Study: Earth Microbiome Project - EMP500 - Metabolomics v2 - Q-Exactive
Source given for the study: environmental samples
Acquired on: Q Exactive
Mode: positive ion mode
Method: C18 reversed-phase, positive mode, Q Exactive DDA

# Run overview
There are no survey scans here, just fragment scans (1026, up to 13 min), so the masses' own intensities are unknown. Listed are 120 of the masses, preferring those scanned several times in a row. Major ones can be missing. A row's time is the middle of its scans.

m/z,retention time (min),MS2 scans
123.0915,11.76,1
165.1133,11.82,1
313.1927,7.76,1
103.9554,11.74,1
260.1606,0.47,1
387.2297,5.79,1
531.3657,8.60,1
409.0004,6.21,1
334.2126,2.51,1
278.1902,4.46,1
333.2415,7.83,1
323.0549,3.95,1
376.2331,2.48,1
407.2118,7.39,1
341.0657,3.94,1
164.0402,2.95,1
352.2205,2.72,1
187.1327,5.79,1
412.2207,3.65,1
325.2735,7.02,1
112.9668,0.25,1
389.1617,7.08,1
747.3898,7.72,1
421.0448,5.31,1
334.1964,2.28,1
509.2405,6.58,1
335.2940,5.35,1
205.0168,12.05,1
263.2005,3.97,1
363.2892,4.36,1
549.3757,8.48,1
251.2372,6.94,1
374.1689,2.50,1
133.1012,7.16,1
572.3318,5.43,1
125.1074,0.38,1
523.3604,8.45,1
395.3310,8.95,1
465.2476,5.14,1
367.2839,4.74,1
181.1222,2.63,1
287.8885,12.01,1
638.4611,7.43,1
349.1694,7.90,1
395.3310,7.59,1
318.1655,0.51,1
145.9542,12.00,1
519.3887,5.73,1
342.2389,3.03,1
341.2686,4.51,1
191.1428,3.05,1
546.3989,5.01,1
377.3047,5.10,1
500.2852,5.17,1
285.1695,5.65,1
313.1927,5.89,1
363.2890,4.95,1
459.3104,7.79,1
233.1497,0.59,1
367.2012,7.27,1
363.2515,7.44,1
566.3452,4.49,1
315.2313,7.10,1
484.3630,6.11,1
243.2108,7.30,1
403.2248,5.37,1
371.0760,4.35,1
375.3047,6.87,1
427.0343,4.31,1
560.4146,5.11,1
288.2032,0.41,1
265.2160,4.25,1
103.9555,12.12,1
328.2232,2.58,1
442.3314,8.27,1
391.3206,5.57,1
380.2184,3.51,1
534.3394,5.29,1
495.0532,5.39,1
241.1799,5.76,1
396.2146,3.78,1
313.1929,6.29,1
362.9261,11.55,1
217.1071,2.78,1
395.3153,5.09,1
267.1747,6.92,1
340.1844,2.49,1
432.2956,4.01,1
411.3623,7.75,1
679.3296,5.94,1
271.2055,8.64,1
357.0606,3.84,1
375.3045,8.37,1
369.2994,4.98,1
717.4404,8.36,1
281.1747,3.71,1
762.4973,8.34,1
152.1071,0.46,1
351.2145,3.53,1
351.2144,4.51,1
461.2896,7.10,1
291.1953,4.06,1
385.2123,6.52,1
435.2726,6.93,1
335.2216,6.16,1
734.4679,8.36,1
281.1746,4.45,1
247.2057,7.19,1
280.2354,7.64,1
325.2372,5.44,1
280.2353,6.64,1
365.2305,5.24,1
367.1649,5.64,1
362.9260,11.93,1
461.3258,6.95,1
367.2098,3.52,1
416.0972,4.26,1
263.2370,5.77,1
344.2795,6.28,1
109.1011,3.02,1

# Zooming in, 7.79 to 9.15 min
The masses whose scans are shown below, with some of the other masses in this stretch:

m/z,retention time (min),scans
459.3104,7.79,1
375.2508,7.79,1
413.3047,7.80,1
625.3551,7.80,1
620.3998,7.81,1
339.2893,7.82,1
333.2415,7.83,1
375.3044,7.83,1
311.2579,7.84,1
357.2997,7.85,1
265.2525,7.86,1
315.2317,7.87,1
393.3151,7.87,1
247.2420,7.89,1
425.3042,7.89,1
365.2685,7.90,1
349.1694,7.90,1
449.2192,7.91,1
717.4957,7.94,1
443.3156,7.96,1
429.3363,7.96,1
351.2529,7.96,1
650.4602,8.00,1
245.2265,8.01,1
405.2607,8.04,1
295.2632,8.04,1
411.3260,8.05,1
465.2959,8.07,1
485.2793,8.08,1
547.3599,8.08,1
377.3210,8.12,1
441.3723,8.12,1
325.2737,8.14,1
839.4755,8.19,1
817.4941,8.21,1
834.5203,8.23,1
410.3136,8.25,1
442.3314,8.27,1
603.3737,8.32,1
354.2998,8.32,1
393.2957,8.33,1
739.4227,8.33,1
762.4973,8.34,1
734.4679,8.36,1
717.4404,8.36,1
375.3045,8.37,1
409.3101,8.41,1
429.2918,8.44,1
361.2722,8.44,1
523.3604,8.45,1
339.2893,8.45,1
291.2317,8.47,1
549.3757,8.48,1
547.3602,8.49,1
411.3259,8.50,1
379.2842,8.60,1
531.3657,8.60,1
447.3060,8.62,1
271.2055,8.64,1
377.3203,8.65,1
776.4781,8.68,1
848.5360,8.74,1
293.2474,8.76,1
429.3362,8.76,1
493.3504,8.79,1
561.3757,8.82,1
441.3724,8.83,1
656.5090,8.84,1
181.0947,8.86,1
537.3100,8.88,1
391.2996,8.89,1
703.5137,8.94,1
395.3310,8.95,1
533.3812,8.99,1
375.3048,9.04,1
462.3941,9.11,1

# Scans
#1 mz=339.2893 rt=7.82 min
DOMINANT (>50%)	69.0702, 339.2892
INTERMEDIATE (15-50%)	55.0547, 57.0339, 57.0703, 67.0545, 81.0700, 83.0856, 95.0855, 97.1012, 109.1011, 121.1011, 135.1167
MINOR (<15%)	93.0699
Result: Composition C21H39O3+; not identified further. Confidence 1.00.
Peak formulas, by exact mass:
55.0547 C4H7+
57.0339 C3H5O+
57.0703 C4H9+
67.0545 C5H7+
69.0702 C5H9+
81.0700 C6H9+
83.0856 C6H11+
93.0699 C7H9+
95.0855 C7H11+
97.1012 C7H13+
109.1011 C8H13+
339.2892 precursor

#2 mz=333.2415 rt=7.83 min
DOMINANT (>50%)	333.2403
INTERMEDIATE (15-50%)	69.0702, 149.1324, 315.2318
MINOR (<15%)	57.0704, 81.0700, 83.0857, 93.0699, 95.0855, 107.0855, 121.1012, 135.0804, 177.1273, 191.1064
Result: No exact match. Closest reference: FA 18:4 ([M+H]+ 277.2162), shifted by +56.0262 (+C3H4O). So [M+H]+ of C21H32O3. The scaffold is a hypothesis.
Peak formulas, by exact mass:
57.0704 C4H9+
69.0702 C5H9+
81.0700 C6H9+
83.0857 C6H11+
93.0699 C7H9+
95.0855 C7H11+
107.0855 C8H11+
135.0804 C9H11O+
149.1324 C11H17+
177.1273 C12H17O+
191.1064 C12H15O2+
315.2318 C21H31O2+ loss of H2O
333.2403 precursor

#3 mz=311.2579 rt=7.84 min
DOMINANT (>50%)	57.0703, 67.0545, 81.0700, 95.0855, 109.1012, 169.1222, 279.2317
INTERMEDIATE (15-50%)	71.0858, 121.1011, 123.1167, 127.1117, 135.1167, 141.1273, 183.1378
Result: Composition C19H35O3+; not identified further. Confidence 1.00.
Peak formulas, by exact mass:
57.0703 C4H9+
67.0545 C5H7+
71.0858 C5H11+
81.0700 C6H9+
95.0855 C7H11+
109.1012 C8H13+
123.1167 C9H15+
127.1117 C8H15O+
141.1273 C9H17O+
169.1222 C10H17O2+
183.1378 C11H19O2+
279.2317 C18H31O2+ loss of CH4O

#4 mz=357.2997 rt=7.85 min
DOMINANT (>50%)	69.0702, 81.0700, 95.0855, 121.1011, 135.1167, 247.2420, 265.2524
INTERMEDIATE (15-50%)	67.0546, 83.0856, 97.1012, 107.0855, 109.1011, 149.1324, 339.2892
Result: Lipid MG 18:1 (C21H40O4, [M+H]+); chains and positions are not fixed. Confidence 0.97.
Peak formulas, by exact mass:
67.0546 C5H7+
69.0702 C5H9+
81.0700 C6H9+
83.0856 C6H11+
95.0855 C7H11+
97.1012 C7H13+
107.0855 C8H11+
109.1011 C8H13+
149.1324 C11H17+
247.2420 C18H31+
265.2524 C18H33O+ loss of C3H8O3
339.2892 C21H39O3+ loss of H2O

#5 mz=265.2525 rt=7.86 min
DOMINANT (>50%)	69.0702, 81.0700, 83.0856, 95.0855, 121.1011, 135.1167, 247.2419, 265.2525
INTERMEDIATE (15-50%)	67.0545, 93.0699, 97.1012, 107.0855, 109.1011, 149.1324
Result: Composition C18H33O+; not identified further. Confidence 1.00.
Peak formulas, by exact mass:
67.0545 C5H7+
69.0702 C5H9+
81.0700 C6H9+
83.0856 C6H11+
93.0699 C7H9+
95.0855 C7H11+
97.1012 C7H13+
107.0855 C8H11+
109.1011 C8H13+
149.1324 C11H17+
247.2419 C18H31+ loss of H2O
265.2525 precursor

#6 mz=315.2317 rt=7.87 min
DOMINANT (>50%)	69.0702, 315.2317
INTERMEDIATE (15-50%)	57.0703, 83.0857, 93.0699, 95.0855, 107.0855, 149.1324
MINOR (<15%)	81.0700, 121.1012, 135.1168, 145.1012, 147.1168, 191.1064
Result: Comes out with scan 2, and together they fit one molecule, C21H32O3, as [M+H]+ there and [M+H-H2O]+ here. The ion is then C21H31O2+.
Peak formulas, by exact mass:
57.0703 C4H9+
69.0702 C5H9+
81.0700 C6H9+
83.0857 C6H11+
93.0699 C7H9+
95.0855 C7H11+
107.0855 C8H11+
145.1012 C11H13+
149.1324 C11H17+
191.1064 C12H15O2+
315.2317 precursor

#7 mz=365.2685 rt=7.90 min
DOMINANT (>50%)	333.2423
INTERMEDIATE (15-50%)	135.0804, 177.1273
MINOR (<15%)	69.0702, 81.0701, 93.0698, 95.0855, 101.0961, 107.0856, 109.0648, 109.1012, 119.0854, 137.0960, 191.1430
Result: Composition C22H37O4+; not identified further. Confidence 1.00.
Peak formulas, by exact mass:
69.0702 C5H9+
81.0701 C6H9+
93.0698 C7H9+
95.0855 C7H11+
101.0961 C6H13O+
107.0856 C8H11+
109.0648 C7H9O+
109.1012 C8H13+
119.0854 C9H11+
135.0804 C9H11O+
137.0960 C9H13O+
177.1273 C12H17O+
191.1430 C13H19O+
333.2423 C21H33O3+ loss of CH4O

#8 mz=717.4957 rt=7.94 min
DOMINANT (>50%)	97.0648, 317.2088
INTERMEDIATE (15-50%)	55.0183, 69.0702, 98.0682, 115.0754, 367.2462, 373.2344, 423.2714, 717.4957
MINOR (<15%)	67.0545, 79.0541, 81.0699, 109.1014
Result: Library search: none. No formula scored well. Small ions: 115.0754 C6H11O2+, 109.1014 C8H13+, 97.0648 C6H9O+, 81.0699 C6H9+, 79.0541 C6H7+, 69.0702 C5H9+, 67.0545 C5H7+, 55.0183 C3H3O+.

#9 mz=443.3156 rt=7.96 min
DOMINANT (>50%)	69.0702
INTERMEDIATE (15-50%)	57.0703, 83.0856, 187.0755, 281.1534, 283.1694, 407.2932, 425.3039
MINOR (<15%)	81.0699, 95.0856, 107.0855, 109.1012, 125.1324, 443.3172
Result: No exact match. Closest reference: Ergosterol peroxide, CC(C)C(C)C=CC(C)C1CCC2C1(C)CCC1C23C=CC2(CC(O)CCC12C)OO3 ([M+H]+ 429.3363), shifted by +13.9793 (+O -H2). That gives C28H42O4 ([M+H]+). The link is tentative.
Peak formulas, by exact mass:
57.0703 C4H9+
69.0702 C5H9+
81.0699 C6H9+
83.0856 C6H11+
95.0856 C7H11+
107.0855 C8H11+
109.1012 C8H13+
187.0755 C12H11O2+
283.1694 C19H23O2+
407.2932 C28H39O2+ loss of 2 H2O
425.3039 C28H41O3+ loss of H2O
443.3172 precursor

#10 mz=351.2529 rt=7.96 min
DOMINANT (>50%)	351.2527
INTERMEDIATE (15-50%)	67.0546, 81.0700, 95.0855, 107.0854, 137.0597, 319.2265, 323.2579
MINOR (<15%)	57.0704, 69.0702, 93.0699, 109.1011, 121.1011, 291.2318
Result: Level 3: related to FA 18:3;O, with +C3H4O (+56.0262 Da). So [M+H]+ of C21H34O4. The scaffold is a hypothesis.
Peak formulas, by exact mass:
57.0704 C4H9+
67.0546 C5H7+
69.0702 C5H9+
81.0700 C6H9+
93.0699 C7H9+
95.0855 C7H11+
107.0854 C8H11+
109.1011 C8H13+
137.0597 C8H9O2+
351.2527 precursor

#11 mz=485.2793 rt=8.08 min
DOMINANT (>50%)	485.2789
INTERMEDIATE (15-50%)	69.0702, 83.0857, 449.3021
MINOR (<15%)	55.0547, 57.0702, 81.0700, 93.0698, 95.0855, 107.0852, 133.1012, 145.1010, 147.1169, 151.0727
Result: Likely formula C28H43ClO3 ([M+Na]+, ion C28H43ClNaO3+). Confidence 0.97.
Peak formulas, by exact mass:
55.0547 C4H7+
57.0702 C4H9+
69.0702 C5H9+
81.0700 C6H9+
83.0857 C6H11+
93.0698 C7H9+
95.0855 C7H11+
107.0852 C8H11+
145.1010 C11H13+
151.0727 C7H12NaO2+
449.3021 C28H42NaO3+ loss of HCl
485.2789 precursor
Chance of each structure for C28H43ClO3 [M+Na]+:
Yonarasterol G, CC(C)C(C)C=CC(C)C1CCC2C3CC(Cl)C4(O)CC=CC(=O)C4(C)C3C(O)CC12C 0.19
none of these 0.81

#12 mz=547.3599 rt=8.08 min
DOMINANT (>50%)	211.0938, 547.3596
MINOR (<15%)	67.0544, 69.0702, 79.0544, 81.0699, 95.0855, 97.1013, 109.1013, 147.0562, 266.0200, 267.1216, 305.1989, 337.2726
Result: Likely formula C30H52O7 ([M+Na]+, ion C30H52NaO7+). Confidence 0.96.
Peak formulas, by exact mass:
67.0544 C5H7+
69.0702 C5H9+
79.0544 C6H7+
81.0699 C6H9+
95.0855 C7H11+
97.1013 C7H13+
109.1013 C8H13+
211.0938 C9H16NaO4+
267.1216 C14H19O5+
337.2726 C21H37O3+
547.3596 precursor

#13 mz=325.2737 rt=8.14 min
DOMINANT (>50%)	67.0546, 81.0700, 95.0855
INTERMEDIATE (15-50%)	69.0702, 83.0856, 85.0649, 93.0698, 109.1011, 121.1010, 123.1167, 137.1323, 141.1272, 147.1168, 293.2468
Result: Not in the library, but it fragments like FA 18:3 ethyl ester offset by +18.0106 = +H2O. Ion formula C20H37O3+. Likely change: water added: a hydrated form, or a less dehydrated ion of the same compound. Treat the relationship as a lead only.
Peak formulas, by exact mass:
67.0546 C5H7+
69.0702 C5H9+
81.0700 C6H9+
83.0856 C6H11+
85.0649 C5H9O+
93.0698 C7H9+
95.0855 C7H11+
109.1011 C8H13+
123.1167 C9H15+
137.1323 C10H17+
141.1272 C9H17O+

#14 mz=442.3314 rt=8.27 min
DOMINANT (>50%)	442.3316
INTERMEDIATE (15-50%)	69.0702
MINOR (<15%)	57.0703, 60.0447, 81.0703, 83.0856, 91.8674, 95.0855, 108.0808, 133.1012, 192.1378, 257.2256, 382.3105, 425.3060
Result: Composition C28H44NO3+; not identified further. Confidence 0.99.
Peak formulas, by exact mass:
57.0703 C4H9+
60.0447 C2H6NO+
69.0702 C5H9+
81.0703 C6H9+
83.0856 C6H11+
95.0855 C7H11+
108.0808 C7H10N+
192.1378 C12H18NO+
257.2256 C19H29+
382.3105 C26H40NO+ loss of C2H4O2
425.3060 C28H41O3+ loss of NH3
442.3316 precursor

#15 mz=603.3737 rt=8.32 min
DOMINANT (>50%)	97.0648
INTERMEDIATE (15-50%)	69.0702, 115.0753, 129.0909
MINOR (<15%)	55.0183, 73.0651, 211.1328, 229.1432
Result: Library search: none. Ranked ion formulas (unconfirmed): C31H55O11+, score 0.86. The first would be C31H54O11 as [M+H]+. Under C31H55O11+: peaks explained: 211.1328 C12H19O3+, 129.0909 C7H13O2+, 115.0753 C6H11O2+, 97.0648 C6H9O+, 69.0702 C5H9+, 55.0183 C3H3O+.

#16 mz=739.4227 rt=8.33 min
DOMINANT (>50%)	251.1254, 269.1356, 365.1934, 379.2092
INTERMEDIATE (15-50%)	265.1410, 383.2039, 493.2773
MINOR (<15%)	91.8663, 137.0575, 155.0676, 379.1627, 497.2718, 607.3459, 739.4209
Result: Likely formula C37H64O13 ([M+Na]+, ion C37H64NaO13+). Confidence 0.97.
Peak formulas, by exact mass:
137.0575 C6H10NaO2+
155.0676 C6H12NaO3+
251.1254 C12H20NaO4+
265.1410 C13H22NaO4+
269.1356 C12H22NaO5+
365.1934 C18H30NaO6+
379.2092 C19H32NaO6+
383.2039 C18H32NaO7+
493.2773 C25H42NaO8+
497.2718 C24H42NaO9+
607.3459 C31H52NaO10+
739.4209 precursor

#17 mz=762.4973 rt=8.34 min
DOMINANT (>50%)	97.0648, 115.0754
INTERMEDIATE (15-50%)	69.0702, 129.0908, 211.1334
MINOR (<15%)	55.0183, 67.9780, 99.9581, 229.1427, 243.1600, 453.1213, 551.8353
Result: Likely formula C39H68O13 ([M+NH4]+, ion C39H72NO13+). Confidence 0.73.
Peak formulas, by exact mass:
55.0183 C3H3O+
69.0702 C5H9+
97.0648 C6H9O+
115.0754 C6H11O2+
129.0908 C7H13O2+
211.1334 C12H19O3+
229.1427 C12H21O4+
243.1600 C13H23O4+

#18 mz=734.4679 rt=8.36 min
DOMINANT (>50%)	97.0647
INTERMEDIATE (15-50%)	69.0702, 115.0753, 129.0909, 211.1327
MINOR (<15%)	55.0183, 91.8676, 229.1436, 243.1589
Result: Elutes with scan 16, and together they fit one molecule, C37H64O13, as [M+Na]+ there and [M+NH4]+ here. That would make the ion C37H68NO13+.
Peak formulas, by exact mass:
55.0183 C3H3O+
69.0702 C5H9+
97.0647 C6H9O+
115.0753 C6H11O2+
129.0909 C7H13O2+
211.1327 C12H19O3+
243.1589 C13H23O4+

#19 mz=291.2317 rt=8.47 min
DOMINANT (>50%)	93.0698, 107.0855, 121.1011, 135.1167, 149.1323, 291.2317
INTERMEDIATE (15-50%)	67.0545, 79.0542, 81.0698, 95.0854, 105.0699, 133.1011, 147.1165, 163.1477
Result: Composition C19H31O2+; not identified further. Confidence 1.00.
Peak formulas, by exact mass:
67.0545 C5H7+
79.0542 C6H7+
81.0698 C6H9+
93.0698 C7H9+
95.0854 C7H11+
105.0699 C8H9+
107.0855 C8H11+
149.1323 C11H17+
163.1477 C12H19+
291.2317 precursor

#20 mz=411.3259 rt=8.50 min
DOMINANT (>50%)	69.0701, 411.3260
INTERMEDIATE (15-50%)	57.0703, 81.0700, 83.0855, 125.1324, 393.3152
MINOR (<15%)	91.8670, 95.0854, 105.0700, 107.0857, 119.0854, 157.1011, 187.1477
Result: Composition C28H43O2+; not identified further. Confidence 1.00. Likely class: Steroids and steroid derivatives.
Peak formulas, by exact mass:
57.0703 C4H9+
69.0701 C5H9+
81.0700 C6H9+
83.0855 C6H11+
95.0854 C7H11+
105.0700 C8H9+
107.0857 C8H11+
119.0854 C9H11+
125.1324 C9H17+
157.1011 C12H13+
187.1477 C14H19+
393.3152 C28H41O+ loss of H2O
411.3260 precursor

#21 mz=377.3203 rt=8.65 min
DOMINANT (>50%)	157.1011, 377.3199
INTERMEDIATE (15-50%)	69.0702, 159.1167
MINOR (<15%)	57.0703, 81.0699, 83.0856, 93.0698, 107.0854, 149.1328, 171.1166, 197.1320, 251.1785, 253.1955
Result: Composition C28H41+; not identified further. Confidence 0.99.
Peak formulas, by exact mass:
57.0703 C4H9+
69.0702 C5H9+
81.0699 C6H9+
83.0856 C6H11+
93.0698 C7H9+
107.0854 C8H11+
149.1328 C11H17+
157.1011 C12H13+
159.1167 C12H15+
171.1166 C13H15+
197.1320 C15H17+
251.1785 C19H23+
253.1955 C19H25+
377.3199 precursor
Chance of each structure for C28H44O2 [M+H-2H2O]+:
CC1=C(C=CC2=CCCC3(C)C2CCC3C(C)C=CC(C)C(C)C)CC(O)CC1O 0.06
CC(C)C(C)C=CC(C)C1CCC2C3=C(CCC21C)C1(C)CCC(O)CC1(O)C=C3 (in silico) 0.05
none of these 0.89

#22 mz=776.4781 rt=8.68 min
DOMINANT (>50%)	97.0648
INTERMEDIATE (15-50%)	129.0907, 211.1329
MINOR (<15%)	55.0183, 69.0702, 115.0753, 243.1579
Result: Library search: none. No formula scored well. Small ions: 129.0907 C7H13O2+, 115.0753 C6H11O2+, 97.0648 C6H9O+, 69.0702 C5H9+, 55.0183 C3H3O+.

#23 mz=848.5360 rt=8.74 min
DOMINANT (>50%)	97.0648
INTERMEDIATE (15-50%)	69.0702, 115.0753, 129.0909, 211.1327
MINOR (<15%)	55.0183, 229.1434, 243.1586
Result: Tentative composition C43H78NO15+. Confidence 0.64.
Peak formulas, by exact mass:
55.0183 C3H3O+
69.0702 C5H9+
97.0648 C6H9O+
115.0753 C6H11O2+
129.0909 C7H13O2+
211.1327 C12H19O3+
229.1434 C12H21O4+
Chance of each structure for C43H74O15 [M+NH4]+:
COC(=O)CCCCCOC(=O)CCCCCOC(=O)CCCCCOC(=O)CCCCCOC(=O)CCCCCOC(=O)CCCCCOC(=O)CCCCCO (in silico) 0.13
COCCCCCC(=O)OCCCCCC(=O)OCCCCCC(=O)OCCCCCC(=O)OCCCCCC(=O)OCCCCCC(=O)OCCCCCC(=O)O 0.03
none of these 0.84

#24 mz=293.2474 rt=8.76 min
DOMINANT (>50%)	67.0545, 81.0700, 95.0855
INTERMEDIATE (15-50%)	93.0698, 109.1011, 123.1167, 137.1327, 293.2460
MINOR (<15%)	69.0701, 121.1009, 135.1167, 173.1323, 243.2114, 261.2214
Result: Tentatively the lipid FA 18:3 methyl ester (C19H32O2, [M+H]+). Confidence 0.59.
Peak formulas, by exact mass:
67.0545 C5H7+
69.0701 C5H9+
81.0700 C6H9+
93.0698 C7H9+
95.0855 C7H11+
109.1011 C8H13+
123.1167 C9H15+
137.1327 C10H17+
243.2114 C18H27+
261.2214 C18H29O+ loss of CH4O
293.2460 precursor

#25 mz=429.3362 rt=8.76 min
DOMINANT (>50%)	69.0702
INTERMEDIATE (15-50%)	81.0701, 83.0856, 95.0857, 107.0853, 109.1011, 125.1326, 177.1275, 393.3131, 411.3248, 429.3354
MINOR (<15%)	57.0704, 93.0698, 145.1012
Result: C28H44O3, [M+H]+: Ergosterol peroxide or an isomer (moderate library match). CC(C)C(C)C=CC(C)C1CCC2C1(C)CCC1C23C=CC2(CC(O)CCC12C)OO3.
Peak formulas, by exact mass:
57.0704 C4H9+
69.0702 C5H9+
81.0701 C6H9+
83.0856 C6H11+
93.0698 C7H9+
95.0857 C7H11+
107.0853 C8H11+
109.1011 C8H13+
125.1326 C9H17+
145.1012 C11H13+
411.3248 C28H43O2+ loss of H2O
429.3354 precursor

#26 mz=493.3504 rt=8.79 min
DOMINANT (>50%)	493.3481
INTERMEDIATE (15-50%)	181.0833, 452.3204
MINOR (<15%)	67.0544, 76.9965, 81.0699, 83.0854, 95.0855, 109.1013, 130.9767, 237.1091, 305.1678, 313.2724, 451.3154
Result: Tentative composition C27H50NaO6+. This spectrum alone may not be enough to confirm it. Confidence 0.76.
Peak formulas, by exact mass:
67.0544 C5H7+
81.0699 C6H9+
83.0854 C6H11+
95.0855 C7H11+
109.1013 C8H13+
181.0833 C8H14NaO3+
237.1091 C11H18NaO4+
493.3481 precursor

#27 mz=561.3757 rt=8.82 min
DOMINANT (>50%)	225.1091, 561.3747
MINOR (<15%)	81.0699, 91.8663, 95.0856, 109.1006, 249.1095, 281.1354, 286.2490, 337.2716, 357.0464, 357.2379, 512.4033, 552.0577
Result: Tentative composition C31H54NaO7+.
Peak formulas, by exact mass:
81.0699 C6H9+
95.0856 C7H11+
109.1006 C8H13+
225.1091 C10H18NaO4+
249.1095 C12H18NaO4+
281.1354 C13H22NaO5+
337.2716 C19H38NaO3+
561.3747 precursor

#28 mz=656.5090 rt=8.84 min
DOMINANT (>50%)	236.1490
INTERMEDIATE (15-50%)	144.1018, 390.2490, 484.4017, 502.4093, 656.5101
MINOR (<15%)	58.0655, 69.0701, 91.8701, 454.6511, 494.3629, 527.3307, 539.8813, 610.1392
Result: Tentative composition C37H70NO8+. Confidence 0.50.
Peak formulas, by exact mass:
69.0701 C5H9+
236.1490 C10H22NO5+
390.2490 C19H36NO7+
502.4093 C28H56NO6+
656.5101 precursor

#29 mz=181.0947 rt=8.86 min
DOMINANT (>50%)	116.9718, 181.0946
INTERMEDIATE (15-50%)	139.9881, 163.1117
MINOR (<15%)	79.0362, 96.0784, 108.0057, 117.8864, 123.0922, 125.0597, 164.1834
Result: Tentative composition C7H14N2NaO2+.

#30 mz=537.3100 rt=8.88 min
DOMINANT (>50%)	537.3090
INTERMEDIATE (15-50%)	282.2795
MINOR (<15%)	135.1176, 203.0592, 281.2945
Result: Tentative composition C31H47NaO4P+. Another ion of the same compound would help confirm this.

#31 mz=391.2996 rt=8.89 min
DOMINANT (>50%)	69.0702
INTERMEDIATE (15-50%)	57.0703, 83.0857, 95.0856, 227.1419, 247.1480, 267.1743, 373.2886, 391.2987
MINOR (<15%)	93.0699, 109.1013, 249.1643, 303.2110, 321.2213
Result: Composition C28H39O+; not identified further. Confidence 0.97.
Peak formulas, by exact mass:
57.0703 C4H9+
69.0702 C5H9+
83.0857 C6H11+
93.0699 C7H9+
95.0856 C7H11+
109.1013 C8H13+
247.1480 C19H19+
249.1643 C19H21+
267.1743 C19H23O+
303.2110 C23H27+ loss of C5H12O
321.2213 C23H29O+ loss of C5H10
373.2886 C28H37+ loss of H2O
391.2987 precursor

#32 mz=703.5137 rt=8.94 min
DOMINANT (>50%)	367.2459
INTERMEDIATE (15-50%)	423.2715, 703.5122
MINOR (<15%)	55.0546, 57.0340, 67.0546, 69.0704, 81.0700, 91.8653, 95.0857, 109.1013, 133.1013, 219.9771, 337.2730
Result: Tentative composition C40H72NaO8+.
Peak formulas, by exact mass:
67.0546 C5H7+
69.0704 C5H9+
81.0700 C6H9+
95.0857 C7H11+
109.1013 C8H13+
337.2730 C21H37O3+
367.2459 C19H36NaO5+
423.2715 C22H40NaO6+
703.5122 precursor

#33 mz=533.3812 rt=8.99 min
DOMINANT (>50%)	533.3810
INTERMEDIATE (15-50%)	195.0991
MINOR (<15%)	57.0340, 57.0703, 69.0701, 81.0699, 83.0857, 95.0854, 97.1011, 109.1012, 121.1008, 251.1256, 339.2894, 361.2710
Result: Tentative composition C30H54NaO6+.
Peak formulas, by exact mass:
69.0701 C5H9+
81.0699 C6H9+
83.0857 C6H11+
95.0854 C7H11+
97.1011 C7H13+
109.1012 C8H13+
195.0991 C9H16NaO3+
251.1256 C12H20NaO4+
339.2894 C21H39O3+
361.2710 C21H38NaO3+
533.3810 precursor

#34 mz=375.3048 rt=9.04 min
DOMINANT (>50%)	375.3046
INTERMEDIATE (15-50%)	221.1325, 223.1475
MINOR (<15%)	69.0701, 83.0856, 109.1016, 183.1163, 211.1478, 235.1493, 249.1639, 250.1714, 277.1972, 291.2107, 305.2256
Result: Composition C28H39+; not identified further. Confidence 1.00.
Peak formulas, by exact mass:
69.0701 C5H9+
83.0856 C6H11+
109.1016 C8H13+
183.1163 C14H15+
211.1478 C16H19+
221.1325 C17H17+
223.1475 C17H19+
249.1639 C19H21+
250.1714 C19H22+•
291.2107 C22H27+ loss of C6H12
305.2256 C23H29+ loss of C5H10
375.3046 precursor

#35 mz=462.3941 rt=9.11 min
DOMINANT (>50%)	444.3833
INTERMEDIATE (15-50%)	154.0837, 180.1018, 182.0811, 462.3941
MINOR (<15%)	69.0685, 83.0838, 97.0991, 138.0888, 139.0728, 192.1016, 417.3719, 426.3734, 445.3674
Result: Composition C29H52NO3+; not identified further. Confidence 0.92.
Peak formulas, by exact mass:
180.1018 C10H14NO2+
182.0811 C9H12NO3+
192.1016 C11H14NO2+
417.3719 C28H49O2+ loss of CH3NO
426.3734 C29H48NO+ loss of 2 H2O
444.3833 C29H50NO2+ loss of H2O
445.3674 C29H49O3+ loss of NH3
462.3941 precursor

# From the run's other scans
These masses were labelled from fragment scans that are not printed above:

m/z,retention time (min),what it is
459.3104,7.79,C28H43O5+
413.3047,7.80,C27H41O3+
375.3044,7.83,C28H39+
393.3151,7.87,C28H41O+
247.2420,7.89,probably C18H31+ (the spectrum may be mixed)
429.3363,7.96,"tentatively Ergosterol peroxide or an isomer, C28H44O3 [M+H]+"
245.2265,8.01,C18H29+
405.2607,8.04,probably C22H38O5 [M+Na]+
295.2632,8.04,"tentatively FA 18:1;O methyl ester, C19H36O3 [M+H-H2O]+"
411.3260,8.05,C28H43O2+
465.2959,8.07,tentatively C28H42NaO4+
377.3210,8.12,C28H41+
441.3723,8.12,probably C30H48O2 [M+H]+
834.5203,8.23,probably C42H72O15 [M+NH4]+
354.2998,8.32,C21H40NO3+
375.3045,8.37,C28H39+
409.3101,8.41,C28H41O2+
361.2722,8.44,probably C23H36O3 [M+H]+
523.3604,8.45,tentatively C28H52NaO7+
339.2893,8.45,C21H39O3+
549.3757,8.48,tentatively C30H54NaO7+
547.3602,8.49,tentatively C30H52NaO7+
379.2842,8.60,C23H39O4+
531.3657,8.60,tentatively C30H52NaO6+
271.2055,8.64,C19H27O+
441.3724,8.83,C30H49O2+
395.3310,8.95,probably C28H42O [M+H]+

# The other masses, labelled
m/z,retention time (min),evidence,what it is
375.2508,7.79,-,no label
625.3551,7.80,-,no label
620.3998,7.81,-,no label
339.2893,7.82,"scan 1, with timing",probably [M+H-H2O]+ of the molecule that gives 357.2997 (MG 18:1)
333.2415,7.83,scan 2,probably C21H32O3 [M+H]+
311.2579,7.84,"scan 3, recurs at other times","C19H35O3+ (perhaps background, or a peak's tail)"
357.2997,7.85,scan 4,"MG 18:1, C21H40O4 [M+H]+"
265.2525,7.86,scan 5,C18H33O+
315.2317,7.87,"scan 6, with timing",probably [M+H-H2O]+ of the molecule that gives 333.2415 (C21H32O3)
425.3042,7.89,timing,probably [M+H-H2O]+ of the molecule that gives 443.3156 (C28H42O4)
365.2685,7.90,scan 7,C22H37O4+
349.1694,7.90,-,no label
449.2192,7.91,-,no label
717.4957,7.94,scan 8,no label
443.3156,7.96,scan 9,probably C28H42O4 [M+H]+
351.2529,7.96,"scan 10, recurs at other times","probably C21H34O4 [M+H]+ (perhaps background, or a peak's tail)"
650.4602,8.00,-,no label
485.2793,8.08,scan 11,probably C28H43ClO3 [M+Na]+
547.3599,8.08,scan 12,probably C30H52O7 [M+Na]+
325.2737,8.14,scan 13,C20H37O3+
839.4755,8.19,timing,probably [M+Na]+ of the molecule that gives 834.5203 (C42H72O15)
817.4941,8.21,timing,probably [M+H]+ of the molecule that gives 834.5203 (C42H72O15)
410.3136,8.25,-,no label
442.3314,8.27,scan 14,C28H44NO3+
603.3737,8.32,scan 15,no label
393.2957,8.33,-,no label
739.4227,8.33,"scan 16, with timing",probably [M+Na]+ of the molecule that gives 734.4679 (C37H64O13)
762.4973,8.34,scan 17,probably C39H68O13 [M+NH4]+
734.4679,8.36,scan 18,probably C37H64O13 [M+NH4]+
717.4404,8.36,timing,probably [M+H]+ of the molecule that gives 734.4679 (C37H64O13)
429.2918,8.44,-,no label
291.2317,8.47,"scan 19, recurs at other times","C19H31O2+ (perhaps background, or a peak's tail)"
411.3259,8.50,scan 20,C28H43O2+
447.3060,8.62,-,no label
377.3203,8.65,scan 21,C28H41+
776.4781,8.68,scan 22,no label
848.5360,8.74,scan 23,tentatively C43H78NO15+
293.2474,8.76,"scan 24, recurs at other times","tentatively FA 18:3 methyl ester, C19H32O2 [M+H]+ (perhaps background, or a peak's tail)"
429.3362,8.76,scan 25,"tentatively Ergosterol peroxide or an isomer, C28H44O3 [M+H]+"
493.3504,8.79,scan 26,tentatively C27H50NaO6+
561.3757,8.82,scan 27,tentatively C31H54NaO7+
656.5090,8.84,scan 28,tentatively C37H70NO8+
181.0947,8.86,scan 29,tentatively C7H14N2NaO2+
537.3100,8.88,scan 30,tentatively C31H47NaO4P+
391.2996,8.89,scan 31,C28H39O+
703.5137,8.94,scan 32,tentatively C40H72NaO8+
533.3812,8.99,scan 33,tentatively C30H54NaO6+
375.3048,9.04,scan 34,C28H39+
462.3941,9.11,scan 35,C29H52NO3+

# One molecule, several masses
- At 7.83 min, 2 masses probably come from one molecule, C21H32O3: 333.2415 [M+H]+ and 315.2317 [M+H-H2O]+.
- At 7.85 min, 2 masses probably come from one molecule, MG 18:1 (C21H40O4): 357.2997 [M+H]+ and 339.2893 [M+H-H2O]+.
- At 7.96 min, 2 masses probably come from one molecule, C28H42O4: 443.3156 [M+H]+ and 425.3042 [M+H-H2O]+.
- At 8.23 min, 3 masses probably come from one molecule, C42H72O15: 834.5203 [M+NH4]+, 817.4941 [M+H]+ and 839.4755 [M+Na]+.
- At 8.36 min, 3 masses probably come from one molecule, C37H64O13: 734.4679 [M+NH4]+, 717.4404 [M+H]+ and 739.4227 [M+Na]+.